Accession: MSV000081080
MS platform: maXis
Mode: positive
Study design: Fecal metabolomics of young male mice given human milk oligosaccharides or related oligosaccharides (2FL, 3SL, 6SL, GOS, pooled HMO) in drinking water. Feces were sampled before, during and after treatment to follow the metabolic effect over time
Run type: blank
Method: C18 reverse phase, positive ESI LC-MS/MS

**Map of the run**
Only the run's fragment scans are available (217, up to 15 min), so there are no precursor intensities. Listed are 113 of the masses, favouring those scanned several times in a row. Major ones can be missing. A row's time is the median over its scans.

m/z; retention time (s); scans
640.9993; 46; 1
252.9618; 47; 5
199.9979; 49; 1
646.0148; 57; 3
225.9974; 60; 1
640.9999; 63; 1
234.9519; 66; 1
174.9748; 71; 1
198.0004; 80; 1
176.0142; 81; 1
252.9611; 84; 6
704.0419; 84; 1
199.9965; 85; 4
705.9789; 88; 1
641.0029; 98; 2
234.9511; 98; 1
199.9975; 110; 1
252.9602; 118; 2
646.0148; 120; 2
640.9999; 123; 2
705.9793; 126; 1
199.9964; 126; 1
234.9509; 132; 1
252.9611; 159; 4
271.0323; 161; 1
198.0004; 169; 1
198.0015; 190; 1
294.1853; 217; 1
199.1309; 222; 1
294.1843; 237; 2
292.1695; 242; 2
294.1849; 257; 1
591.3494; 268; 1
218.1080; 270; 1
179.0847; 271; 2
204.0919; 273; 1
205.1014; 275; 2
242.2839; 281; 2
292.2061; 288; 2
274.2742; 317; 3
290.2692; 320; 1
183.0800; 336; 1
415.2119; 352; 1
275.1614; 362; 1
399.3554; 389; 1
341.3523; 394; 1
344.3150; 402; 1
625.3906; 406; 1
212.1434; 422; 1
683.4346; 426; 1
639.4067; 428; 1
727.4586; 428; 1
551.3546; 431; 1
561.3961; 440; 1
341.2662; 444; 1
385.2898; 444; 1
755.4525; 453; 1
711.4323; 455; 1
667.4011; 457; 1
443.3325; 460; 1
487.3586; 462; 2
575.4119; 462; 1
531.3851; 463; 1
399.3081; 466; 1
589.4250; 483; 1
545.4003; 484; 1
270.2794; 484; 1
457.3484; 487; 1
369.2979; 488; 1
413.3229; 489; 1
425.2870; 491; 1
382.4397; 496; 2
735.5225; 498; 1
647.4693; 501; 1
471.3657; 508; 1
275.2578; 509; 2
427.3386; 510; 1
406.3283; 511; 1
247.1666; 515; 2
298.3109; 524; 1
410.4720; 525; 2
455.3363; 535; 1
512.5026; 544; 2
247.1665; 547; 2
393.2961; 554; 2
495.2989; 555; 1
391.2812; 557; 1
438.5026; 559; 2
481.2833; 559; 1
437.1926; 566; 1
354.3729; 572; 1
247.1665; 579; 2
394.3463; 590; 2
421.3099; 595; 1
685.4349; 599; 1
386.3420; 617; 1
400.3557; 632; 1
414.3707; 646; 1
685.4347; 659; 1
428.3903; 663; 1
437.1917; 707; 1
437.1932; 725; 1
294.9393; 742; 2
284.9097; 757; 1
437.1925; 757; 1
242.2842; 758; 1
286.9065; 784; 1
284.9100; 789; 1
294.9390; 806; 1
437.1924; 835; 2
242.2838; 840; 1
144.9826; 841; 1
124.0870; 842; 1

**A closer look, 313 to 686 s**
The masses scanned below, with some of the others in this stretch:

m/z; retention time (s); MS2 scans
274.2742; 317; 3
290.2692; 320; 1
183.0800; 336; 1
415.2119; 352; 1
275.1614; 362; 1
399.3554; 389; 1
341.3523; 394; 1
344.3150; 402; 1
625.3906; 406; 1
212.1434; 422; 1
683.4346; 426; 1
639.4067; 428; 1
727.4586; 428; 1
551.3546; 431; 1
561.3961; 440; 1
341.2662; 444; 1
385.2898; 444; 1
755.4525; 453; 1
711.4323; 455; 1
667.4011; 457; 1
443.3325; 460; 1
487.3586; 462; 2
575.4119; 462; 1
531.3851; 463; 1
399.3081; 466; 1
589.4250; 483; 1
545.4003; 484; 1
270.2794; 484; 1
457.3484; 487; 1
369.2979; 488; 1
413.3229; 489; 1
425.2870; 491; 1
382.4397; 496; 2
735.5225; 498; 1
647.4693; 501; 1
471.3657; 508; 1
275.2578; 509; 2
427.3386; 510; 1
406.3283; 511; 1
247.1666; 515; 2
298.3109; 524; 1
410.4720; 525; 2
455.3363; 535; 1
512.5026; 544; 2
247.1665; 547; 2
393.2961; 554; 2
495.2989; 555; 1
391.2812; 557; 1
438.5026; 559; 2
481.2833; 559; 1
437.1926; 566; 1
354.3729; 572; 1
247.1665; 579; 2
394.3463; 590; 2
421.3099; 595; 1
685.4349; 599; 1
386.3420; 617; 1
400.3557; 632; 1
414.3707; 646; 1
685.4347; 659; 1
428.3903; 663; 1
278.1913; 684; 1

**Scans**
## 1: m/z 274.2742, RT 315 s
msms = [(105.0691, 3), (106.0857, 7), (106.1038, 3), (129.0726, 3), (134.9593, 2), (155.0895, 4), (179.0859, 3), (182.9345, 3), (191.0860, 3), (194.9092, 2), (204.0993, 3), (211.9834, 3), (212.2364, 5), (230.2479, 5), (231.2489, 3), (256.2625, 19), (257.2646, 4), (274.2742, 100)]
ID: The ion is C16H36NO2+.

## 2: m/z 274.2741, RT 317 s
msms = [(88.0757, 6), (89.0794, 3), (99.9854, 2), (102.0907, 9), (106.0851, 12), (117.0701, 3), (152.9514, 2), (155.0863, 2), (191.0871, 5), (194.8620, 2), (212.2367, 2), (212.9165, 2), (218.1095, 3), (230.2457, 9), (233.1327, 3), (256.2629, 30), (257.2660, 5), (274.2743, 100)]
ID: The ion is C16H36NO2+. (p = 0.98).
Peaks: m/z 88.0757 C4H10NO+; m/z 102.0907 C5H12NO+; m/z 106.0851 C4H12NO2+; m/z 212.2367 C14H30N+ (C2H6O2 lost); m/z 256.2629 C16H34NO+ (H2O lost); m/z 274.2743 C16H36NO2+ precursor

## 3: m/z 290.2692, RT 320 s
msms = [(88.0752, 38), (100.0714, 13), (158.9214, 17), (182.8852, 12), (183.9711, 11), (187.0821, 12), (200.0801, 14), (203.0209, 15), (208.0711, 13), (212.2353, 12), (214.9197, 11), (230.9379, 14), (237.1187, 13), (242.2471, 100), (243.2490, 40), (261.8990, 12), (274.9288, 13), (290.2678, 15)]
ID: Best ion formula, uncertain: C16H36NO3+. Much of the strong signal is not assigned to this ion.

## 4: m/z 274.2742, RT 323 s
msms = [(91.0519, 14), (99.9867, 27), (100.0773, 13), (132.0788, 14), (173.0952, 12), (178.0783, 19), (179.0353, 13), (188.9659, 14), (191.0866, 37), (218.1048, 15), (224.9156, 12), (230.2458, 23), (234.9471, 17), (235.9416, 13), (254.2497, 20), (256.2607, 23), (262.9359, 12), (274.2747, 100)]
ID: Best ion formula, uncertain: C16H36NO2+. Much of the strong signal is not assigned to this ion.

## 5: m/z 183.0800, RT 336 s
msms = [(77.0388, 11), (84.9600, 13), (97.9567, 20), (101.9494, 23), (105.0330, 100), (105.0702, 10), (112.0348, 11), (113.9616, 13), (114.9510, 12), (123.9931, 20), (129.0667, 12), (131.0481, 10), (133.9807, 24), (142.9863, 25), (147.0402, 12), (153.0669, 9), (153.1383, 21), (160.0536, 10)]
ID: [M+H]+ of C13H10O; best candidate, uncertain: Benzophenone, O=C(c1ccccc1)c1ccccc1. Much of the strong signal is not assigned to this ion.

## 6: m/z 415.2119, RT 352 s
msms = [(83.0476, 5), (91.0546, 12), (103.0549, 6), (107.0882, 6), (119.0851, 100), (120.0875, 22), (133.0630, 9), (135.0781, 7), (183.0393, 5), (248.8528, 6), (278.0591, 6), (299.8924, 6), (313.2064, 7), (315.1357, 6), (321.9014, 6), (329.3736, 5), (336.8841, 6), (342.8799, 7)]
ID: Best ion formula, uncertain: C24H31O6+. (p = 0.78).
Peaks: m/z 91.0546 C7H7+; m/z 103.0549 C8H7+; m/z 119.0851 C9H11+; m/z 315.1357 C22H19O2+

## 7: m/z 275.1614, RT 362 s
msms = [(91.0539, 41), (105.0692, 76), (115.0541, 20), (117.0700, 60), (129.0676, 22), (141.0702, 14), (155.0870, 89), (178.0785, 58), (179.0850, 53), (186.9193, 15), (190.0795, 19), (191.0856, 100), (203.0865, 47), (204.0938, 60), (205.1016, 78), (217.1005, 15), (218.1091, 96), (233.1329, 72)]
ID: By mass alone: 105.0692 C8H9+, 91.0539 C7H7+.

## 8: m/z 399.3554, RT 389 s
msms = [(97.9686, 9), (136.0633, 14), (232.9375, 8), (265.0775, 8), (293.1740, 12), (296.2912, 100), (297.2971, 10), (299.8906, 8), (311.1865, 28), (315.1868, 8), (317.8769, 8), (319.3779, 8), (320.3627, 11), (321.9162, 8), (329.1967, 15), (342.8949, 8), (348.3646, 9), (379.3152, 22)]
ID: The ion is C23H47N2O3+. A better scan would help confirm this. Much of the strong signal is not assigned to this ion.

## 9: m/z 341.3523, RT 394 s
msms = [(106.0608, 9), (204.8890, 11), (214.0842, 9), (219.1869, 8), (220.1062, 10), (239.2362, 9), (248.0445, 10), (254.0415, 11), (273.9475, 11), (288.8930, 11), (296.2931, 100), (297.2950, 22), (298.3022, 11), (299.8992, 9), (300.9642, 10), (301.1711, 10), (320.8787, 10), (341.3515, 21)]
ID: Best ion formula, uncertain: C21H45N2O+. A better scan would help confirm this.

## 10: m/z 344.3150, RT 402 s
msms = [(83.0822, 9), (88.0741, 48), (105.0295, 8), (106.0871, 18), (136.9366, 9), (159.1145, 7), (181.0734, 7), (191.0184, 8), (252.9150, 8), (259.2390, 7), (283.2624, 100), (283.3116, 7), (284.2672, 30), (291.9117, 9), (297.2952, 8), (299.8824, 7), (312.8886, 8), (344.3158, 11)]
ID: C20H42NO3+; most likely C20H41NO3 as [M+H]+. No structure assigned. (p = 0.74).
Peaks: m/z 106.0871 C4H12NO2+; m/z 283.2624 C18H35O2+ (C2H7NO lost); m/z 344.3158 C20H42NO3+ precursor
Ranked candidates for C20H41NO3 [M+H]+: N,N-bis(2-hydroxyethyl)hexadecanamide, CCCCCCCCCCCCCCCC(=O)N(CCO)CCO (43%); something else (57%)

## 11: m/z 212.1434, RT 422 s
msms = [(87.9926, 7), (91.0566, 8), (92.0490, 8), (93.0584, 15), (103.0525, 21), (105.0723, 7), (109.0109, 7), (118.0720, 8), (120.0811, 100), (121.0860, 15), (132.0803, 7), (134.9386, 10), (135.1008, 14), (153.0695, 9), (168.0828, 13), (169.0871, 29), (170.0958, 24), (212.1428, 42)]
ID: C15H18N+; most likely C15H17N as [M+H]+. No structure assigned. (p = 0.89).
Peaks: m/z 92.0490 C6H6N+; m/z 120.0811 C8H10N+ (C7H8 lost); m/z 132.0803 C9H10N+ (C6H8 lost); m/z 153.0695 C12H9+ (C3H9N lost); m/z 170.0958 C12H12N+ (C3H6 lost); m/z 212.1428 C15H18N+ precursor

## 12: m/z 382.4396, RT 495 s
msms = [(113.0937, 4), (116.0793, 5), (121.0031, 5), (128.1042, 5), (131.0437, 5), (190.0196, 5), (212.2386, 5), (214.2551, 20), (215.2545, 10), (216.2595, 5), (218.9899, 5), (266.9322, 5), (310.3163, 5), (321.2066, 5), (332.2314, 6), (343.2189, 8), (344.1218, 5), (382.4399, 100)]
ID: Best ion formula, uncertain: C26H56N+. A better scan would help confirm this.

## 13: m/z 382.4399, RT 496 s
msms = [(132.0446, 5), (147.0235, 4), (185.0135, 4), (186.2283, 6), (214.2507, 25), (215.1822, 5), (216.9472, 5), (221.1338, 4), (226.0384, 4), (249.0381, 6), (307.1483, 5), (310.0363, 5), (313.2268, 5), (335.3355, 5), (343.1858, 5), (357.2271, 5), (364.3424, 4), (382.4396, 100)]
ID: Best ion formula, uncertain: C26H56N+. A better scan would help confirm this.

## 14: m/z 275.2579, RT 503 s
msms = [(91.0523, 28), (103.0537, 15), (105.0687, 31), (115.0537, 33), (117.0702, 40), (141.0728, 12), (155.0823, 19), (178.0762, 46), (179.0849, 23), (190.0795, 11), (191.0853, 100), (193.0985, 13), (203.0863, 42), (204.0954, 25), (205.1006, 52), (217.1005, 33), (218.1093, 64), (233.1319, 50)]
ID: Unassigned.

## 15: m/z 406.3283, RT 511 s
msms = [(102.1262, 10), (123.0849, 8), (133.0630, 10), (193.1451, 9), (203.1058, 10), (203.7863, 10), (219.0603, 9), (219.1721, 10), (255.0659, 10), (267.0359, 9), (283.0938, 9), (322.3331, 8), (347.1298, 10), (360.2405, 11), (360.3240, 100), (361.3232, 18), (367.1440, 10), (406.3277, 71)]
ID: Best ion formula, uncertain: C23H45NNaO3+. Another ion of the same compound would help confirm this. (p = 0.73).
Peaks: m/z 133.0630 C7H10NaO+; m/z 219.1721 C13H24NaO+; m/z 360.3240 C22H43NNaO+ (CH2O2 lost); m/z 406.3277 C23H45NNaO3+ precursor

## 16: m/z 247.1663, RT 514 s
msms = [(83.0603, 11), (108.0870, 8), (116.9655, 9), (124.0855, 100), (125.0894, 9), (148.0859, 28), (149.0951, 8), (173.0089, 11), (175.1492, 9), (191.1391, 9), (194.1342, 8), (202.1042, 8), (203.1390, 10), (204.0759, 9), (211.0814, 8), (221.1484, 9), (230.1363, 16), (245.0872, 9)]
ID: Best ion formula, uncertain: C12H19N6+.

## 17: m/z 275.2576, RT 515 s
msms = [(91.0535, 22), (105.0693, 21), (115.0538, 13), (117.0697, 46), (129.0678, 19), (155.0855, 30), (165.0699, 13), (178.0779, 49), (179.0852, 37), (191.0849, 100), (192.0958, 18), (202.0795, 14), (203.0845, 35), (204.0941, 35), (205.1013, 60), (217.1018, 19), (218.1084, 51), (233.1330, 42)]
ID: No confident match or formula.

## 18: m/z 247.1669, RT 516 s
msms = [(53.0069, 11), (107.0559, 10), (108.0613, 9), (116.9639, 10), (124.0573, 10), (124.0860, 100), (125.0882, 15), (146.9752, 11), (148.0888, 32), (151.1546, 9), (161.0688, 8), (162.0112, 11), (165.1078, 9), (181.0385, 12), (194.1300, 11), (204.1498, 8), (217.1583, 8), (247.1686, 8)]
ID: Best ion formula, uncertain: C12H19N6+. Much of the strong signal is not assigned to this ion.

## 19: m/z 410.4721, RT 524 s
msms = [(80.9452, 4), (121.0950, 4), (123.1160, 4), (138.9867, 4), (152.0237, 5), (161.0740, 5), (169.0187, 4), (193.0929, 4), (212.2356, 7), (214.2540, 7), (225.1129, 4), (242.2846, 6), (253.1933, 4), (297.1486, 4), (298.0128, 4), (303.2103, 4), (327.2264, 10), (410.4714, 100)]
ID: Best ion formula, uncertain: C28H60N+.

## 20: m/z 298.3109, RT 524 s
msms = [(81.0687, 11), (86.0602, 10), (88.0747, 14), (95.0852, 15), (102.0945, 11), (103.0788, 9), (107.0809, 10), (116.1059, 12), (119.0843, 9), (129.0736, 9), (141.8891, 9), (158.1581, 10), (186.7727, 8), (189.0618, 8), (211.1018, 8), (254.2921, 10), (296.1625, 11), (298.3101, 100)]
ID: Best ion formula, uncertain: C19H40NO+.

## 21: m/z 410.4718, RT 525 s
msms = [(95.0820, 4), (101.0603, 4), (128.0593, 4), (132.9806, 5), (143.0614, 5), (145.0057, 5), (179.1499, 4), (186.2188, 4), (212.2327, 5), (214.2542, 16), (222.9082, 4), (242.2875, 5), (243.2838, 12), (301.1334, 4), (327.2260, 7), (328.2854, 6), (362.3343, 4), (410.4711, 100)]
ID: Best ion formula, uncertain: C28H60N+. A better scan would help confirm this.

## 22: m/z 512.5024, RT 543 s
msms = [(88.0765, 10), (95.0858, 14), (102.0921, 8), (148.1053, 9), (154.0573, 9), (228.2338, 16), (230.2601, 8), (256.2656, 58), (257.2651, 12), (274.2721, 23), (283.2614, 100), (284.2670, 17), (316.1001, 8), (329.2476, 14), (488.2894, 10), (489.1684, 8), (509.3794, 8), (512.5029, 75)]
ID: Best ion formula, uncertain: C32H66NO3+. (p = 0.61).
Peaks: m/z 88.0765 C4H10NO+; m/z 95.0858 C7H11+; m/z 102.0921 C5H12NO+; m/z 274.2721 C16H36NO2+; m/z 283.2614 C18H35O2+; m/z 512.5029 C32H66NO3+ precursor

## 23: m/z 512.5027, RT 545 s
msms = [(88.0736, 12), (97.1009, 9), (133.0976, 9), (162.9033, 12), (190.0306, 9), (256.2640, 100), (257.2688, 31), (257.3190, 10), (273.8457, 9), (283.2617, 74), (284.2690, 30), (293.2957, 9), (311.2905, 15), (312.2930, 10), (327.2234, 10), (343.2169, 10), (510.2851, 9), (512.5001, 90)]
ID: Best ion formula, uncertain: C32H66NO3+. (p = 0.84).
Peaks: m/z 97.1009 C7H13+; m/z 256.2640 C16H34NO+; m/z 283.2617 C18H35O2+; m/z 512.5001 C32H66NO3+ precursor

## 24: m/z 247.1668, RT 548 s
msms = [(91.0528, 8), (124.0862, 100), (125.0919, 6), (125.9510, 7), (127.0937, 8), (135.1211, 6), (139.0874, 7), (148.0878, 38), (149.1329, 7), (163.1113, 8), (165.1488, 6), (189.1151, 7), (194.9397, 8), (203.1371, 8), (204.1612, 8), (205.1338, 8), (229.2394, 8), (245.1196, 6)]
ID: The ion is C12H19N6+. A better scan would help confirm this. (p = 0.90).
Peaks: m/z 124.0862 C6H10N3+

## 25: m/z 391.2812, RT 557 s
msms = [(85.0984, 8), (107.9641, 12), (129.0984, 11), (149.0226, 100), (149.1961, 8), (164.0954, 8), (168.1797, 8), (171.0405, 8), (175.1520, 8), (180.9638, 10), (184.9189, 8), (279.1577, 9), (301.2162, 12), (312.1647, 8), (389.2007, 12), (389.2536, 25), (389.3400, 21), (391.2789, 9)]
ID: Best ion formula, uncertain: C22H40NaO4+.

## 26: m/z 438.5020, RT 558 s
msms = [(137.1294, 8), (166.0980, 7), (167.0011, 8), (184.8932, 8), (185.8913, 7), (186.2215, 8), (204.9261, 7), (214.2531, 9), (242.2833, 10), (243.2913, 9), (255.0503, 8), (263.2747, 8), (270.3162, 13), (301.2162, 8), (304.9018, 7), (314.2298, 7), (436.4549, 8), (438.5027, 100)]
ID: Best ion formula, uncertain: C30H64N+. A better scan would help confirm this.

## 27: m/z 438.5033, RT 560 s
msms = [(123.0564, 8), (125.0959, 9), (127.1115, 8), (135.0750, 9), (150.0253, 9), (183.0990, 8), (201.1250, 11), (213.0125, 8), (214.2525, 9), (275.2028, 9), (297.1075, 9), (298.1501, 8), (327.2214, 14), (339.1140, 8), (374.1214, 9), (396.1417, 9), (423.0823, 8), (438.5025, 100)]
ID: Best ion formula, uncertain: C30H64N+. A better scan would help confirm this.

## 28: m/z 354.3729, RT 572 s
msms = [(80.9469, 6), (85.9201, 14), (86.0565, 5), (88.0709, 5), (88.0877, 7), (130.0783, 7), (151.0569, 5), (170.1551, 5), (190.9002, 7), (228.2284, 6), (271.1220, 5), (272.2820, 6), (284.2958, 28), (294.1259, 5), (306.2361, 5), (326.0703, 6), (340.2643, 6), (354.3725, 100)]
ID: Best ion formula, uncertain: C23H48NO+.

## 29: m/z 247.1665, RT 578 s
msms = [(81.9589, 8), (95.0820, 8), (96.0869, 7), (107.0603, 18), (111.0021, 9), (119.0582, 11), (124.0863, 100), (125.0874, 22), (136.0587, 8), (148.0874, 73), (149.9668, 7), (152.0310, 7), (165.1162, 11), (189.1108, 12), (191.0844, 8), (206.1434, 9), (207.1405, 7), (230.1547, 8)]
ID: Best ion formula, uncertain: C12H19N6+. A better scan would help confirm this. (p = 0.89).
Peaks: m/z 107.0603 C6H7N2+; m/z 124.0863 C6H10N3+; m/z 148.0874 C8H10N3+ (C4H9N3 lost)

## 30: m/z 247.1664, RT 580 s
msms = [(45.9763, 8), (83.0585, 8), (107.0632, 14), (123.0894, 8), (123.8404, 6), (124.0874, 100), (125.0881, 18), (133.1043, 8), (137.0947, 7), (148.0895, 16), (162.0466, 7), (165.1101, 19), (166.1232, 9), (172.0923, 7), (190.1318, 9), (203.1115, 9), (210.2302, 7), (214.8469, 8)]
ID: Best ion formula, uncertain: C11H23N2O4+. (p = 0.66).
Peaks: m/z 166.1232 C10H16NO+

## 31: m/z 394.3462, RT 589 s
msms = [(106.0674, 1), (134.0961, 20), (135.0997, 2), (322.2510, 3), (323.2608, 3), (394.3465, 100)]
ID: Likely DODPA, CC(C)(C)CC(C)(C)c1ccc(Nc2ccc(C(C)(C)CC(C)(C)C)cc2)cc1 (C28H43N, [M+H]+). (p = 0.71). Class: Benzene and substituted derivatives.
Peaks: m/z 134.0961 C9H12N+; m/z 322.2510 C23H32N+ from *C(C)(C)c1ccc(Nc2ccc(C(C)(C)CC(C)(C)C)cc2)cc1; m/z 323.2608 C23H33N+•; m/z 394.3465 C28H44N+ precursor
Ranked candidates for C28H43N [M+H]+: DODPA, CC(C)(C)CC(C)(C)c1ccc(Nc2ccc(C(C)(C)CC(C)(C)C)cc2)cc1 (71%); CCCCCC(C)(C)c1ccc(Nc2ccc(C(C)(C)CCCCC)cc2)cc1 (12%); CCC(C)(C)C(C)(C)c1ccc(Nc2ccc(C(C)(C)C(C)(C)CC)cc2)cc1 (4%); something else (13%)

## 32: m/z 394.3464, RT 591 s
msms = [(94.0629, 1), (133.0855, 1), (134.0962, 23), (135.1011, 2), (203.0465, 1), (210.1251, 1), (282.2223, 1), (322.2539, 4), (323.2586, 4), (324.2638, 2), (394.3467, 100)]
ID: Likely DODPA, CC(C)(C)CC(C)(C)c1ccc(Nc2ccc(C(C)(C)CC(C)(C)C)cc2)cc1 (C28H43N, [M+H]+). (p = 0.71).
Peaks: m/z 134.0962 C9H12N+; m/z 322.2539 C23H32N+ from *C(C)(C)c1ccc(Nc2ccc(C(C)(C)CC(C)(C)C)cc2)cc1; m/z 323.2586 C23H33N+•; m/z 394.3467 C28H44N+ precursor
Ranked candidates for C28H43N [M+H]+: DODPA, CC(C)(C)CC(C)(C)c1ccc(Nc2ccc(C(C)(C)CC(C)(C)C)cc2)cc1 (71%); CCCCCC(C)(C)c1ccc(Nc2ccc(C(C)(C)CCCCC)cc2)cc1 (12%); CCC(C)(C)C(C)(C)c1ccc(Nc2ccc(C(C)(C)C(C)(C)CC)cc2)cc1 (4%); something else (13%)

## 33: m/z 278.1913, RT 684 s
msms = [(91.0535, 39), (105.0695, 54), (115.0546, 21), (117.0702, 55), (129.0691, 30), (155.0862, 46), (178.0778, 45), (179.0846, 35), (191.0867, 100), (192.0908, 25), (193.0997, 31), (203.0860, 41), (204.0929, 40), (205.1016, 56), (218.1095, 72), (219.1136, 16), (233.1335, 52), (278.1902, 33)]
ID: The ion is C20H24N+. (p = 1.00).
Peaks: m/z 91.0535 C7H7+; m/z 105.0695 C8H9+; m/z 115.0546 C9H7+; m/z 117.0702 C9H9+; m/z 129.0691 C10H9+; m/z 155.0862 C12H11+; m/z 178.0778 C14H10+•; m/z 179.0846 C14H11+ (C6H13N lost); m/z 193.0997 C15H13+ (C5H11N lost); m/z 204.0929 C16H12+•; m/z 205.1016 C16H13+ (C4H11N lost); m/z 218.1095 C17H14+•; m/z 233.1335 C18H17+ (C2H7N lost); m/z 278.1902 C20H24N+ precursor

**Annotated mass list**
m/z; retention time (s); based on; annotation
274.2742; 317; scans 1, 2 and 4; probably C16H36NO2+
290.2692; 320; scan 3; tentatively C16H36NO3+ (the spectrum may be mixed)
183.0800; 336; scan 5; tentatively Benzophenone, C13H10O [M+H]+ (the spectrum may be mixed), usually a lab contaminant
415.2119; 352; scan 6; tentatively C24H31O6+
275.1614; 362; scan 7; unknown
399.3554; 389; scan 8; probably C23H47N2O3+ (the spectrum may be mixed)
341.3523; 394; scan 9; tentatively C21H45N2O+
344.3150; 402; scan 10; probably C20H41NO3 [M+H]+
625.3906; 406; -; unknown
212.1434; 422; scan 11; probably C15H17N [M+H]+
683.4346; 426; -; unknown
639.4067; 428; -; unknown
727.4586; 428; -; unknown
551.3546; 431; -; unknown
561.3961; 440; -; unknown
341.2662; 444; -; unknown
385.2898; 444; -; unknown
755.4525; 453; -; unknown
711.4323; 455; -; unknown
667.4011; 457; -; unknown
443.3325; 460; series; probably an ethoxylated polymer, in a series with steps of C2H4O
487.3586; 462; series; probably an ethoxylated polymer, in a series with steps of C2H4O
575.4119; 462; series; probably an ethoxylated polymer, in a series with steps of C2H4O
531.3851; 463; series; probably an ethoxylated polymer, in a series with steps of C2H4O
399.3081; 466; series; probably an ethoxylated polymer, in a series with steps of C2H4O
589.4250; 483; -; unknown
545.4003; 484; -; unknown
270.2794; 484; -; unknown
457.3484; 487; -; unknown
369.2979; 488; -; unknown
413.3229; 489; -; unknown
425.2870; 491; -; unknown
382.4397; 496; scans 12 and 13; tentatively C26H56N+
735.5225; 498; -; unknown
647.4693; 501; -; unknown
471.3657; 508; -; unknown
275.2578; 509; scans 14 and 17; unknown
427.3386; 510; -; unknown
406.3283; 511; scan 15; tentatively C23H45NNaO3+
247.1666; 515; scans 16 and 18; tentatively C12H19N6+
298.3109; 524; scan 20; tentatively C19H40NO+
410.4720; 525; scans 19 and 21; tentatively C28H60N+
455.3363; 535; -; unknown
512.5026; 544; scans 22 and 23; tentatively C32H66NO3+
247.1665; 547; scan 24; probably C12H19N6+
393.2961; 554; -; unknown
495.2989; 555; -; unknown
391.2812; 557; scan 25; tentatively C22H40NaO4+
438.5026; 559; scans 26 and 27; tentatively C30H64N+
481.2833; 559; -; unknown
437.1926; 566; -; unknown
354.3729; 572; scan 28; tentatively C23H48NO+
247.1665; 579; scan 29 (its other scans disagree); tentatively C12H19N6+
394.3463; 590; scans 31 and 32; likely DODPA, C28H43N [M+H]+, usually a lab contaminant
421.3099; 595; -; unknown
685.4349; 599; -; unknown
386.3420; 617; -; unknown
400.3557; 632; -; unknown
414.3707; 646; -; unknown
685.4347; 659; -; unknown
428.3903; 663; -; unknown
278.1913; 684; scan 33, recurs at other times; C20H24N+ (perhaps background, or a peak's tail)